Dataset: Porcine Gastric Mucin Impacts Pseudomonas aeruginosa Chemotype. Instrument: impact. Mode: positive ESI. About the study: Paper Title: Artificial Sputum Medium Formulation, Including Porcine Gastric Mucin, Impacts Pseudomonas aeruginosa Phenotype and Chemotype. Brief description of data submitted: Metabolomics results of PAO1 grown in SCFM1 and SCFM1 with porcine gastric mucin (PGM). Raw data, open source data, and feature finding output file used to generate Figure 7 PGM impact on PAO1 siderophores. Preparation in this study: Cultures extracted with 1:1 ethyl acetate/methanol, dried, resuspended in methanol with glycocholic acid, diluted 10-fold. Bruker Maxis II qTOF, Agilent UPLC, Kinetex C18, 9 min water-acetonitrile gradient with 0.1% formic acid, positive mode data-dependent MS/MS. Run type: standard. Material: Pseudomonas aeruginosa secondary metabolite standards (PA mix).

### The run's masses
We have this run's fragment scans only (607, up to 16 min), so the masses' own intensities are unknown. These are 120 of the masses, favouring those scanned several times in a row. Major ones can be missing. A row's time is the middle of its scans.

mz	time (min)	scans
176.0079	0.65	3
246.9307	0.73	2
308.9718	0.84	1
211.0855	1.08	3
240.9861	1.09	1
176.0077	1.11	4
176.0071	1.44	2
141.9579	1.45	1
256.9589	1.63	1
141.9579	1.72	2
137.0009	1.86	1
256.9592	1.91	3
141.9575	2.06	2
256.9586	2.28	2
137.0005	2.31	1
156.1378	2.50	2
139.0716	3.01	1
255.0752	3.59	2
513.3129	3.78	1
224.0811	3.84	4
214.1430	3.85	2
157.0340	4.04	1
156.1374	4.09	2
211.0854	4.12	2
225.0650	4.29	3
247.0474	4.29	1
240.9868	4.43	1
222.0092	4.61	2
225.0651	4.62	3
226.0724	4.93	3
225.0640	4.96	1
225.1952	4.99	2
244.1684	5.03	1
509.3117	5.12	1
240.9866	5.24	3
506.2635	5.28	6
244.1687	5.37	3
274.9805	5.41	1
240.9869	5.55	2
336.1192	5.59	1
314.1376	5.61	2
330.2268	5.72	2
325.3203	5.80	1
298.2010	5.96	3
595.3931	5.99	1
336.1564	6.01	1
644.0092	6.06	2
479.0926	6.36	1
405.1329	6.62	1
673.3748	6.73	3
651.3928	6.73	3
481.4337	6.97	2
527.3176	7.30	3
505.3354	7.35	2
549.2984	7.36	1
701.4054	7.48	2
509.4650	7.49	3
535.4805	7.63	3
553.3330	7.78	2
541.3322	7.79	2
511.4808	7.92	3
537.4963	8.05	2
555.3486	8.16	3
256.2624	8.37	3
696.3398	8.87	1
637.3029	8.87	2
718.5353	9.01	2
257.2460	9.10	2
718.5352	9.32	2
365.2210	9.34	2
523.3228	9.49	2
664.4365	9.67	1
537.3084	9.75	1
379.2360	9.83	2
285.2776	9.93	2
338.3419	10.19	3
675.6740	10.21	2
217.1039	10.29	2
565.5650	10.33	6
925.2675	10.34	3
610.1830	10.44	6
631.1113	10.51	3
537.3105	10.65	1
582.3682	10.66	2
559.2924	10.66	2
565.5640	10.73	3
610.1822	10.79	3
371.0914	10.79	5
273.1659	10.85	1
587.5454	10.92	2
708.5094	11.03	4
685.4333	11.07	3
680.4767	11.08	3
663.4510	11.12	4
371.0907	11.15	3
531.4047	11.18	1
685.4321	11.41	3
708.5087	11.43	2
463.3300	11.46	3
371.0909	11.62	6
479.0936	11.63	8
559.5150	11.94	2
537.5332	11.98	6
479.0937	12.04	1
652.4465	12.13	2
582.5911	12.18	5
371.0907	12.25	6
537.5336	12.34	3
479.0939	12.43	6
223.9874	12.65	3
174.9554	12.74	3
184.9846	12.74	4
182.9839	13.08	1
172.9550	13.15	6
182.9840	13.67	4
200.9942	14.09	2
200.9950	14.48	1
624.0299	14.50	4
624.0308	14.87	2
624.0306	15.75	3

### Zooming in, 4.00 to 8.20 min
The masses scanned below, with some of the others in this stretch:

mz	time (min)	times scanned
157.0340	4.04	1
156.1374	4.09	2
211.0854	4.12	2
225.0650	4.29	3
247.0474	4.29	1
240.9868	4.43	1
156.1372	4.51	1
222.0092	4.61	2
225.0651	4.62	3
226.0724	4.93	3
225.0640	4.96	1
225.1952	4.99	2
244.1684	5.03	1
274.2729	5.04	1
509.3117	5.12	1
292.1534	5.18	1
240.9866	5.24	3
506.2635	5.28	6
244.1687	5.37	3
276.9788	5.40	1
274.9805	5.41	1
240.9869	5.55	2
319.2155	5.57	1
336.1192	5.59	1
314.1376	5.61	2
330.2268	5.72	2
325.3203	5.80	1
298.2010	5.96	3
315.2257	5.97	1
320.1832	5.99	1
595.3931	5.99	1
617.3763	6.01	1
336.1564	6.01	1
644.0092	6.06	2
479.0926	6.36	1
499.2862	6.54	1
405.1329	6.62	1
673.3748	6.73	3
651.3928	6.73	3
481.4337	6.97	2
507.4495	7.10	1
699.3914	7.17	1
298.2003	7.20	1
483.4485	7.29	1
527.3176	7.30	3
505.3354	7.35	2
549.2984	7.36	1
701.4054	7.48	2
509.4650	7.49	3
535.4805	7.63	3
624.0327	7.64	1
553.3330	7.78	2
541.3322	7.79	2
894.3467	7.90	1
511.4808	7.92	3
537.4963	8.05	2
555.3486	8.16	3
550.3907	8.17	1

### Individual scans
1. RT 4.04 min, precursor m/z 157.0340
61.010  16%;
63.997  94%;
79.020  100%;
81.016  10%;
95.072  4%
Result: Tentative composition C4H13O2S2+. This spectrum alone may not be enough to confirm it.

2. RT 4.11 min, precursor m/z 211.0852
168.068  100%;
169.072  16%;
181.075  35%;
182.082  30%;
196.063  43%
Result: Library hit: Pyocyanin; C13H10N2O; [M+H]+; Cn1c2cccc(=O)c-2nc2ccccc21.
Assigned peaks: 196.063: C12H8N2O+•; 181.075: C12H9N2+ (CH2O lost); 168.068: C11H8N2+•

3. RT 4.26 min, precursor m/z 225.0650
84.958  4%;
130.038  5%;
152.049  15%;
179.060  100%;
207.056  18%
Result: Putatively phenazine-1-carboxylic acid (C13H8N2O2, [M+H]+): O=C(O)c1cccc2nc3ccccc3nc12.
Assigned peaks: 179.060: C12H7N2+ (CH2O2 lost); 152.049: C11H6N+ (C2H3NO2 lost)

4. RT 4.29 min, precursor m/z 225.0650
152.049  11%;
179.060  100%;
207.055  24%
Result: phenazine-1-carboxylic acid, C13H8N2O2, [M+H]+, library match (level 2). SMILES O=C(O)c1cccc2nc3ccccc3nc12.
Assigned peaks: 207.055: C13H7N2O+ (H2O lost); 179.060: C12H7N2+ (CH2O2 lost); 152.049: C11H6N+ (C2H3NO2 lost)

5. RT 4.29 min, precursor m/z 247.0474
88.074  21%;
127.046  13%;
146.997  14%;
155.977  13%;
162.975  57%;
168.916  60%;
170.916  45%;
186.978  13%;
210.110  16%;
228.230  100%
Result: Elutes with scan 3, and together they fit one molecule, C13H8N2O2, as [M+H]+ there and [M+Na]+ here. So this ion is probably C13H8N2NaO2+.

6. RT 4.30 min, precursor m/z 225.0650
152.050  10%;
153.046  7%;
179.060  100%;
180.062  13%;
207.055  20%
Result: Putatively phenazine-1-carboxylic acid (C13H8N2O2, [M+H]+): O=C(O)c1cccc2nc3ccccc3nc12.
Assigned peaks: 207.055: C13H7N2O+ (H2O lost); 179.060: C12H7N2+ (CH2O2 lost); 152.050: C11H6N+ (C2H3NO2 lost)

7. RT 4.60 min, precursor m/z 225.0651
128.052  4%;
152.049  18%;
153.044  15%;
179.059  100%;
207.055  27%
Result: [M+H]+, C13H8N2O2, O=C(O)c1cccc2nc3ccccc3nc12, phenazine-1-carboxylic acid [level 2].
Assigned peaks: 207.055: C13H7N2O+ (H2O lost); 179.059: C12H7N2+ (CH2O2 lost); 152.049: C11H6N+ (C2H3NO2 lost)

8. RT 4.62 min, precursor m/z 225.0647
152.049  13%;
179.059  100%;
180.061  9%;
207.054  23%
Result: Putatively phenazine-1-carboxylic acid (C13H8N2O2, [M+H]+): O=C(O)c1cccc2nc3ccccc3nc12.
Assigned peaks: 207.054: C13H7N2O+ (H2O lost); 179.059: C12H7N2+ (CH2O2 lost); 152.049: C11H6N+ (C2H3NO2 lost)

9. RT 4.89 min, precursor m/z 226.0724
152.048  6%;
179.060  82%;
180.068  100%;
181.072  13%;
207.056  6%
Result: Likely calcium adduct ion: CaC6H18O6+. This scan alone may not settle the call.

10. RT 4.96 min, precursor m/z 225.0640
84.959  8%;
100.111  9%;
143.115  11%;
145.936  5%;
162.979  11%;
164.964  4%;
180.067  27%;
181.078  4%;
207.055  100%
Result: Likely phenazine-1-carboxylic acid, O=C(O)c1cccc2nc3ccccc3nc12 (C13H8N2O2, [M+H]+). This scan alone may not settle the call.
Chance of each structure for C13H8N2O2 [M+H]+: phenazine-1-carboxylic acid, O=C(O)c1cccc2nc3ccccc3nc12: 0.81; not listed: 0.19
Assigned peaks: 207.055: C13H7N2O+ (H2O lost); 180.067: C12H8N2+•

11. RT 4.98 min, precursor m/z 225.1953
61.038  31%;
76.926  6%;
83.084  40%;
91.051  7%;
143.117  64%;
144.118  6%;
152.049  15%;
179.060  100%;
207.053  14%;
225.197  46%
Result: Tentative composition C13H25N2O+. Much of the strong signal is not assigned to this ion.

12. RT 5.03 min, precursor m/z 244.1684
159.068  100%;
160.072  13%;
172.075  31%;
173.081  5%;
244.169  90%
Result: HHQ, CCCCCCCc1cc(=O)c2ccccc2[nH]1; C16H21NO, [M+H]+. No standard was run.
Chance of each structure for C16H21NO [M+H]+: HHQ, CCCCCCCc1cc(=O)c2ccccc2[nH]1: 1.00; not listed: 0.00
Assigned peaks: 244.169: C16H22NO+ (precursor); 172.075: C11H10NO+ from *CCc1cc(=O)c2ccccc2[nH]1; 159.068: C10H9NO+•

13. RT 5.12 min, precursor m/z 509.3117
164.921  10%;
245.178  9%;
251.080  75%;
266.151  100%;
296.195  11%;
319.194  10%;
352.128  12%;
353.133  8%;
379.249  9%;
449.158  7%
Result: Likely HHQ, CCCCCCCc1cc(=O)c2ccccc2[nH]1 (C16H21NO, [2M+Na]+). Another ion of the same compound would help confirm this.
Assigned peaks: 352.128: C22H19NNaO2+; 266.151: C16H21NNaO+; 251.080: C15H11N2O2+

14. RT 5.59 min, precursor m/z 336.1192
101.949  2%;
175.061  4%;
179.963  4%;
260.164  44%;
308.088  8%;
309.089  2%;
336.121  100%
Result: Composition C18H19NNaO4+; not identified further. Another ion of the same compound would help confirm this.

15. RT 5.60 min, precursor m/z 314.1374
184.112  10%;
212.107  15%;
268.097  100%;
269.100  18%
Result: Likely Coumarin 314, CCOC(=O)c1cc2cc3c4c(c2oc1=O)CCCN4CCC3 (C18H19NO4, [M+H]+). Class: Coumarins and derivatives.
Chance of each structure for C18H19NO4 [M+H]+: Coumarin 314, CCOC(=O)c1cc2cc3c4c(c2oc1=O)CCCN4CCC3: 0.84; not listed: 0.16
Assigned peaks: 268.097: C16H14NO3+ (C2H6O lost); 212.107: C14H14NO+; 184.112: C13H14N+

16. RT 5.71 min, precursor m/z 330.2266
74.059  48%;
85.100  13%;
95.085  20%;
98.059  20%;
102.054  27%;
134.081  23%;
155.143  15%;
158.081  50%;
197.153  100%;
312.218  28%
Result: [M+H]+ of C17H31NO5; best candidate, uncertain: methyl (2S)-4-hydroxy-2-(3-oxododecanoylamino)butanoate, CCCCCCCCCC(=O)CC(=O)NC(CCO)C(=O)OC.
Chance of each structure for C17H31NO5 [M+H]+: methyl (2S)-4-hydroxy-2-(3-oxododecanoylamino)butanoate, CCCCCCCCCC(=O)CC(=O)NC(CCO)C(=O)OC: 0.58; 4-hydroxy-2-(3-oxotridecanoylamino)butanoic acid, CCCCCCCCCCC(=O)CC(=O)NC(CCO)C(=O)O: 0.07; not listed: 0.35
Assigned peaks: 312.218: C17H30NO4+ (H2O lost); 197.153: C12H21O2+; 158.081: C7H12NO3+; 155.143: C10H19O+; 134.081: C5H12NO3+; 102.054: C4H8NO2+; 95.085: C7H11+; 85.100: C6H13+; 74.059: C3H8NO+

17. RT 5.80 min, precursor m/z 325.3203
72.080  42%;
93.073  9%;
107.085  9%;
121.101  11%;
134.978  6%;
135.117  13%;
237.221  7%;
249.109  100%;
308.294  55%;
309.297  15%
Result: Likely formula C20H40N2O ([M+H]+, ion C20H41N2O+).
Assigned peaks: 308.294: C20H38NO+ (NH3 lost); 237.221: C16H29O+ (C4H12N2 lost); 135.117: C10H15+; 121.101: C9H13+; 107.085: C8H11+; 72.080: C4H10N+

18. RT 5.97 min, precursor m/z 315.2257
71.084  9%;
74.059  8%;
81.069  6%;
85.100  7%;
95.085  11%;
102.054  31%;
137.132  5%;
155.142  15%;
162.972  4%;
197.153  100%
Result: [M+NH4]+ of C16H27NO4; best candidate, uncertain: 3-oxo-C12 homoserine lactone, CCCCCCCCCC(=O)CC(=O)NC1CCOC1=O.
Chance of each structure for C16H27NO4 [M+NH4]+: 3-oxo-C12 homoserine lactone, CCCCCCCCCC(=O)CC(=O)NC1CCOC1=O: 0.63; not listed: 0.37
Assigned peaks: 197.153: C12H21O2+; 155.142: C10H19O+; 137.132: C10H17+; 95.085: C7H11+; 85.100: C6H13+; 81.069: C6H9+; 71.084: C5H11+

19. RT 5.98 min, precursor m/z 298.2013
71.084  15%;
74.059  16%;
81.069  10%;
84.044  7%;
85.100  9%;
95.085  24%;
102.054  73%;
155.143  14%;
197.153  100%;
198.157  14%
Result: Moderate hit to 3-oxo-C12 homoserine lactone, CCCCCCCCCC(=O)CC(=O)NC1CCOC1=O; C16H27NO4 as [M+H]+. The formula is firmer than the structure.
Assigned peaks: 197.153: C12H21O2+; 155.143: C10H19O+; 102.054: C4H8NO2+; 95.085: C7H11+; 84.044: C4H6NO+

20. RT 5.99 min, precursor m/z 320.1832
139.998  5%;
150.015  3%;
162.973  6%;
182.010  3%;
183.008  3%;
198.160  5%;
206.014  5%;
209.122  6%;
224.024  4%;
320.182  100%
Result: Elutes with scan 19, and together they fit one molecule, C16H27NO4, as [M+H]+ there and [M+Na]+ here. So this ion is probably C16H27NNaO4+.

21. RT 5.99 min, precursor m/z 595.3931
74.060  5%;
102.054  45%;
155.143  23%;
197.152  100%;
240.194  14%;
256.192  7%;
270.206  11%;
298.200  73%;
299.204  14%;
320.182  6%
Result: Appears at about the same time as scan 18, and the two masses fit one molecule, C16H27NO4, as [M+NH4]+ there and [2M+H]+ here. That would make the ion C32H55N2O8+.
Assigned peaks: 298.200: C16H28NO4+; 270.206: C15H28NO3+; 240.194: C14H26NO2+; 197.152: C12H21O2+; 155.143: C10H19O+; 102.054: C4H8NO2+; 74.060: C3H8NO+

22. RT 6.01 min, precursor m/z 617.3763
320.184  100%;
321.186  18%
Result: Elutes with scan 19, and the two masses fit one molecule, C16H27NO4, as [M+H]+ there and [2M+Na]+ here. So this ion is probably C32H54N2NaO8+.

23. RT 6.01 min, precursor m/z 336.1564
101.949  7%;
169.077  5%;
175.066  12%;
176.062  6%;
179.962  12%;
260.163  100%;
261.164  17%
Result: Comes out with scan 18, and the two masses fit one molecule, C16H27NO4, as [M+NH4]+ there and [M+K]+ here. 3-oxo-C12 homoserine lactone, CCCCCCCCCC(=O)CC(=O)NC1CCOC1=O; C16H27NO4, [M+K]+. No standard was run. Another ion of the same compound would help confirm this.
Assigned peaks: 260.163: C16H22NO2+

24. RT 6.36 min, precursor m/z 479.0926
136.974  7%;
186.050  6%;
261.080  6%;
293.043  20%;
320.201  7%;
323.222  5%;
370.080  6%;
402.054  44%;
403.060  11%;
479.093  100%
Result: Tentative composition C30H23S3+. This scan alone may not settle the call.
Chance of each structure for C30H23S3 [M]+: phenyl-bis(4-phenylsulfanylphenyl)sulfanium, c1ccc(Sc2ccc([S+](c3ccccc3)c3ccc(Sc4ccccc4)cc3)cc2)cc1: 0.33; c1ccc(Sc2ccc(Sc3ccc([S+](c4ccccc4)c4ccccc4)cc3)cc2)cc1: 0.07; not listed: 0.60
Assigned peaks: 479.093: C30H23S3+ (precursor); 402.054: C24H18S3+•; 370.080: C27H14S+•; 186.050: C12H10S+•

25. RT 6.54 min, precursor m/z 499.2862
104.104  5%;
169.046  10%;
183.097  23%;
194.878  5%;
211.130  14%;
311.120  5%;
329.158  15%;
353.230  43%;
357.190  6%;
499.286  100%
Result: Tentative composition C24H44NaO9+.
Chance of each structure for C24H44O9 [M+Na]+: CCCCCCCC(CC(=O)O)OC(=O)CC(CCCCC)OC1OC(C)C(O)C(O)C1O: 0.08; CCCCCCCCCCCC(CC(=O)OC(C)CC(=O)O)OC1OC(C)C(O)C(O)C1O: 0.05; not listed: 0.87
Assigned peaks: 499.286: C24H44NaO9+ (precursor); 357.190: C18H29O7+; 353.230: C18H34NaO5+; 329.158: C16H25O7+; 211.130: C10H20NaO3+; 169.046: C6H10NaO4+

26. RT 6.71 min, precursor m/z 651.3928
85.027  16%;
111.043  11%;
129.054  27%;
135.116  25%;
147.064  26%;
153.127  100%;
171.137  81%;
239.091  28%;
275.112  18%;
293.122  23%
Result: Likely formula C32H58O13 ([M+H]+, ion C32H59O13+).
Chance of each structure for C32H58O13 [M+H]+: Rha-Rha-C10-C10, CCCCCCCC(CC(=O)O)OC(=O)CC(CCCCCCC)OC1OC(C)C(O)C(O)C1OC1OC(C)C(O)C(O)C1O: 0.49; CCCCCCCC(CC(=O)O)OC(=O)CC(CCCCCCC)OC1OC(C)C(O)C(OC2OC(C)C(O)C(O)C2O)C1O: 0.08; not listed: 0.43
Assigned peaks: 293.122: C12H21O8+; 275.112: C12H19O7+; 239.091: C12H15O5+; 171.137: C10H19O2+; 153.127: C10H17O+; 147.064: C6H11O4+; 135.116: C10H15+; 129.054: C6H9O3+; 111.043: C6H7O2+; 85.027: C4H5O2+

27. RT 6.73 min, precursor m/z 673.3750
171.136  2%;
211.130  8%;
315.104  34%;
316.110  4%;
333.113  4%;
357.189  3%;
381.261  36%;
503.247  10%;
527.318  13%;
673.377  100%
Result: Elutes with scan 26, and the two masses fit one molecule, C32H58O13, as [M+H]+ there and [M+Na]+ here. [M+Na]+ of C32H58O13; a weak lead is Rha-Rha-C10-C10, CCCCCCCC(CC(=O)O)OC(=O)CC(CCCCCCC)OC1OC(C)C(O)C(O)C1OC1OC(C)C(O)C(O)C1O or something close to it.
Assigned peaks: 673.377: C32H58NaO13+ (precursor); 527.318: C26H48NaO9+; 357.189: C18H29O7+; 333.113: C12H22NaO9+; 315.104: C12H20NaO8+; 211.130: C10H20NaO3+

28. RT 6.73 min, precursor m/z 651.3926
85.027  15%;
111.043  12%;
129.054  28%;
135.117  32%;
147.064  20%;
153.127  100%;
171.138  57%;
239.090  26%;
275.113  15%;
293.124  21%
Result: Comes out with scan 27, and the two masses fit one molecule, C32H58O13, as [M+Na]+ there and [M+H]+ here. The ion is then C32H59O13+.
Assigned peaks: 293.124: C12H21O8+; 275.113: C12H19O7+; 239.090: C12H15O5+; 171.138: C10H19O2+; 153.127: C10H17O+; 135.117: C10H15+; 129.054: C6H9O3+; 111.043: C6H7O2+

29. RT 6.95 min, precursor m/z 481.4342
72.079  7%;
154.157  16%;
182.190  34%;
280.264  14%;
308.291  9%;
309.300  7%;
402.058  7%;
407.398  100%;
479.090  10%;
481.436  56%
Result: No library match. Formula candidates: C29H57N2O3+, score 0.20.

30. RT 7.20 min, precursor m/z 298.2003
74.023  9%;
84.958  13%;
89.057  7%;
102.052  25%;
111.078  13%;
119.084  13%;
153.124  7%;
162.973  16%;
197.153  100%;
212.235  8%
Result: Composition C16H28NO4+; not identified further.
Assigned peaks: 197.153: C12H21O2+; 74.023: C2H4NO2+

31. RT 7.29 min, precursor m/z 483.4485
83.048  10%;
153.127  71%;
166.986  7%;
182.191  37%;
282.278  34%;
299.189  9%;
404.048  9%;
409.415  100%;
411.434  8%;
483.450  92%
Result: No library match. No formula scored well. Fragments with one fitting formula: 153.127 C10H17O+.

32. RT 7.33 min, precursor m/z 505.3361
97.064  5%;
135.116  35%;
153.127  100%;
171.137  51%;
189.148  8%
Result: C26H48O9, seen as [M+H]+. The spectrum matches Rha-C10-C10, CCCCCCCC(CC(=O)O)OC(=O)CC(CCCCCCC)OC1OC(C)C(O)C(O)C1O (MSI level 2). No standard was run, so an isomer is possible.
Assigned peaks: 189.148: C10H21O3+; 171.137: C10H19O2+; 153.127: C10H17O+; 135.116: C10H15+; 97.064: C6H9O+

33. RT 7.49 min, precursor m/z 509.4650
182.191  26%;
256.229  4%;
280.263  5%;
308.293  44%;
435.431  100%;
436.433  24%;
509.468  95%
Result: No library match. Formula candidates: C31H61N2O3+, score 0.26.

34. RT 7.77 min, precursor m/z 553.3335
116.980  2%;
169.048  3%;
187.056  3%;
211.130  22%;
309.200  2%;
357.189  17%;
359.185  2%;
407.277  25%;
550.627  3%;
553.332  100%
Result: Likely formula C28H50O9 ([M+Na]+, ion C28H50NaO9+).
Chance of each structure for C28H50O9 [M+Na]+: CCCCCCC=CCC(CC(=O)OC(CCCCCCC)CC(=O)O)OC1OC(C)C(O)C(O)C1O: 0.12; CCCCCCCC=CC(CC(=O)O)OC(=O)CC(CCCCCCC)OC1OC(C)C(O)C(O)C1O (in silico): 0.11; not listed: 0.77
Assigned peaks: 553.332: C28H50NaO9+ (precursor); 357.189: C18H29O7+; 211.130: C10H20NaO3+; 169.048: C8H9O4+

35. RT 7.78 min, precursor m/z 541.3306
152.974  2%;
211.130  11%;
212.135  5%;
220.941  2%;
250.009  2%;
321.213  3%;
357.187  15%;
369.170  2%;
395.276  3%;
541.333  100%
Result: Likely formula C27H50O9 ([M+Na]+, ion C27H50NaO9+). This scan alone may not settle the call.
Chance of each structure for C27H50O9 [M+Na]+: CCCCCCCCC(CC(=O)O)OC(=O)CC(CCCCCCC)OC1OC(C)C(O)C(O)C1O (in silico): 0.11; CCCCCCCC(CC(=O)OC)OC(=O)CC(CCCCCCC)OC1OC(C)C(O)C(O)C1O (in silico): 0.04; not listed: 0.85
Assigned peaks: 541.333: C27H50NaO9+ (precursor); 395.276: C21H40NaO5+; 357.187: C16H30NaO7+; 211.130: C10H20NaO3+

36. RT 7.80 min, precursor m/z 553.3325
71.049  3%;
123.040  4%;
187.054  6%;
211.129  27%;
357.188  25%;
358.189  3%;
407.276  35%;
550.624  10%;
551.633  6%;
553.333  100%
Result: Likely formula C28H50O9 ([M+Na]+, ion C28H50NaO9+).
Chance of each structure for C28H50O9 [M+Na]+: CCCCCCCC=CC(CC(=O)O)OC(=O)CC(CCCCCCC)OC1OC(C)C(O)C(O)C1O (in silico): 0.10; CCCCC=CCCCC(CC(=O)OC(CCCCCCC)CC(=O)O)OC1OC(C)C(O)C(O)C1O: 0.08; not listed: 0.82
Assigned peaks: 553.333: C28H50NaO9+ (precursor); 407.276: C22H40NaO5+; 211.129: C10H20NaO3+; 71.049: C4H7O+

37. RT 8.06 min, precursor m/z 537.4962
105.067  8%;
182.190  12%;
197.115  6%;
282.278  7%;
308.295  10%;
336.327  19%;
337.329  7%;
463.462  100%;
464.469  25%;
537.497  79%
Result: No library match. Formula candidates: C33H65N2O3+, score 0.19.

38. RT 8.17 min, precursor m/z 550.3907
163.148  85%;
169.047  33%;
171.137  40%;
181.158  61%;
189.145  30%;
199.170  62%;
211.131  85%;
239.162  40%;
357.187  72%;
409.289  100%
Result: Tentative composition C28H56NO9+. This scan alone may not settle the call.

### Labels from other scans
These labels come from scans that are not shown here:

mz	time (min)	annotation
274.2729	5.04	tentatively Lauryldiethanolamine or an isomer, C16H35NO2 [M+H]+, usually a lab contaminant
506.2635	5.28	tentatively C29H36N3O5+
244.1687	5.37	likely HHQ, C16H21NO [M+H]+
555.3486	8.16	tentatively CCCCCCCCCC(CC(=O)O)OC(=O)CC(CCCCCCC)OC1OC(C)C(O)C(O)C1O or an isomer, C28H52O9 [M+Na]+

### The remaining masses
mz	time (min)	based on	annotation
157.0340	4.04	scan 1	tentatively C4H13O2S2+
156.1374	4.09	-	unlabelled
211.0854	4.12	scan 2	putatively Pyocyanin, C13H10N2O [M+H]+
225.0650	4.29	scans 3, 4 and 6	putatively phenazine-1-carboxylic acid, C13H8N2O2 [M+H]+
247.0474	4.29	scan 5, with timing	probably [M+Na]+ of the molecule that gives 225.0650 (putatively phenazine-1-carboxylic acid)
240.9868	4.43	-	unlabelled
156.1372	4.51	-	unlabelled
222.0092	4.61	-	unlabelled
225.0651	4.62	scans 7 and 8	putatively phenazine-1-carboxylic acid, C13H8N2O2 [M+H]+
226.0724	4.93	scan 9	probably a calcium adduct ion
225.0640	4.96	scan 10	likely phenazine-1-carboxylic acid, C13H8N2O2 [M+H]+
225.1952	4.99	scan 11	tentatively C13H25N2O+ (the spectrum may be mixed)
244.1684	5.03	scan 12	HHQ, C16H21NO [M+H]+
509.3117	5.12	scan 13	likely HHQ, C16H21NO [2M+Na]+
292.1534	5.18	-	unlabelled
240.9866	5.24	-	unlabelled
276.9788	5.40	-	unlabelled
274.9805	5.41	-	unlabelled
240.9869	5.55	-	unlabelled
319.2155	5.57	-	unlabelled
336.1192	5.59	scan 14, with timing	probably [M+Na]+ of the molecule that gives 314.1376 (likely Coumarin 314), usually a lab contaminant
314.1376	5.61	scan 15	likely Coumarin 314, C18H19NO4 [M+H]+, usually a lab contaminant
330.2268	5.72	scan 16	tentatively methyl (2S)-4-hydroxy-2-(3-oxododecanoylamino)butanoate, C17H31NO5 [M+H]+
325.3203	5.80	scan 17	probably C20H40N2O [M+H]+
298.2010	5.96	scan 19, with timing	probably [M+H]+ of the molecule that gives 336.1564 (likely 3-oxo-C12 homoserine lactone)
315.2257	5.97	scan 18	tentatively 3-oxo-C12 homoserine lactone, C16H27NO4 [M+NH4]+
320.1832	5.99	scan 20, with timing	probably [M+Na]+ of the molecule that gives 336.1564 (likely 3-oxo-C12 homoserine lactone)
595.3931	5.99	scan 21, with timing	probably [2M+H]+ of the molecule that gives 336.1564 (likely 3-oxo-C12 homoserine lactone)
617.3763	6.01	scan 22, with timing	probably [2M+Na]+ of the molecule that gives 336.1564 (likely 3-oxo-C12 homoserine lactone)
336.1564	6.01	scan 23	likely 3-oxo-C12 homoserine lactone, C16H27NO4 [M+K]+
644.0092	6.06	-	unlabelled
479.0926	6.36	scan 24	tentatively C30H23S3+
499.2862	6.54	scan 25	tentatively C24H44NaO9+
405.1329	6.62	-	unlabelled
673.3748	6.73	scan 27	tentatively Rha-Rha-C10-C10 or an isomer, C32H58O13 [M+Na]+
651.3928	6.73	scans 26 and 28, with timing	probably [M+H]+ of the molecule that gives 673.3748 (tentatively Rha-Rha-C10-C10 or an isomer)
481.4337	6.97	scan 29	unlabelled
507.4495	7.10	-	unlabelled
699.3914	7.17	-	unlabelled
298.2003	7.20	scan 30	C16H28NO4+
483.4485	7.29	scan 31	unlabelled
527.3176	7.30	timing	probably [M+Na]+ of the molecule that gives 505.3354 (putatively Rha-C10-C10 or an isomer)
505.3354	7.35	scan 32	putatively Rha-C10-C10 or an isomer, C26H48O9 [M+H]+
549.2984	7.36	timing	probably [M+2Na-H]+ of the molecule that gives 505.3354 (putatively Rha-C10-C10 or an isomer)
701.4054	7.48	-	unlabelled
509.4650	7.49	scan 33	unlabelled
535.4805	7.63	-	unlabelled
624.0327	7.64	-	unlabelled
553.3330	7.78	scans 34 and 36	probably C28H50O9 [M+Na]+
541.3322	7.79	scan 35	probably C27H50O9 [M+Na]+
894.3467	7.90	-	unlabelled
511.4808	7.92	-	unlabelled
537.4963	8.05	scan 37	unlabelled
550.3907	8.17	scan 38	tentatively C28H56NO9+

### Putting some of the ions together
- At 4.29 min, 2 masses probably come from one molecule, putatively phenazine-1-carboxylic acid (C13H8N2O2): 225.0650 [M+H]+ and 247.0474 [M+Na]+.
- At 5.61 min, 2 masses probably come from one molecule, likely Coumarin 314 (C18H19NO4), usually a lab contaminant: 314.1376 [M+H]+ and 336.1192 [M+Na]+.
- At 6.01 min, 5 masses probably come from one molecule, likely 3-oxo-C12 homoserine lactone (C16H27NO4): 336.1564 [M+K]+, 298.2010 [M+H]+, 320.1832 [M+Na]+, 595.3931 [2M+H]+ and 617.3763 [2M+Na]+.
- At 6.73 min, 2 masses probably come from one molecule, tentatively Rha-Rha-C10-C10 or an isomer (C32H58O13): 673.3748 [M+Na]+ and 651.3928 [M+H]+.
- At 7.35 min, 3 masses probably come from one molecule, putatively Rha-C10-C10 or an isomer (C26H48O9): 505.3354 [M+H]+, 527.3176 [M+Na]+ and 549.2984 [M+2Na-H]+.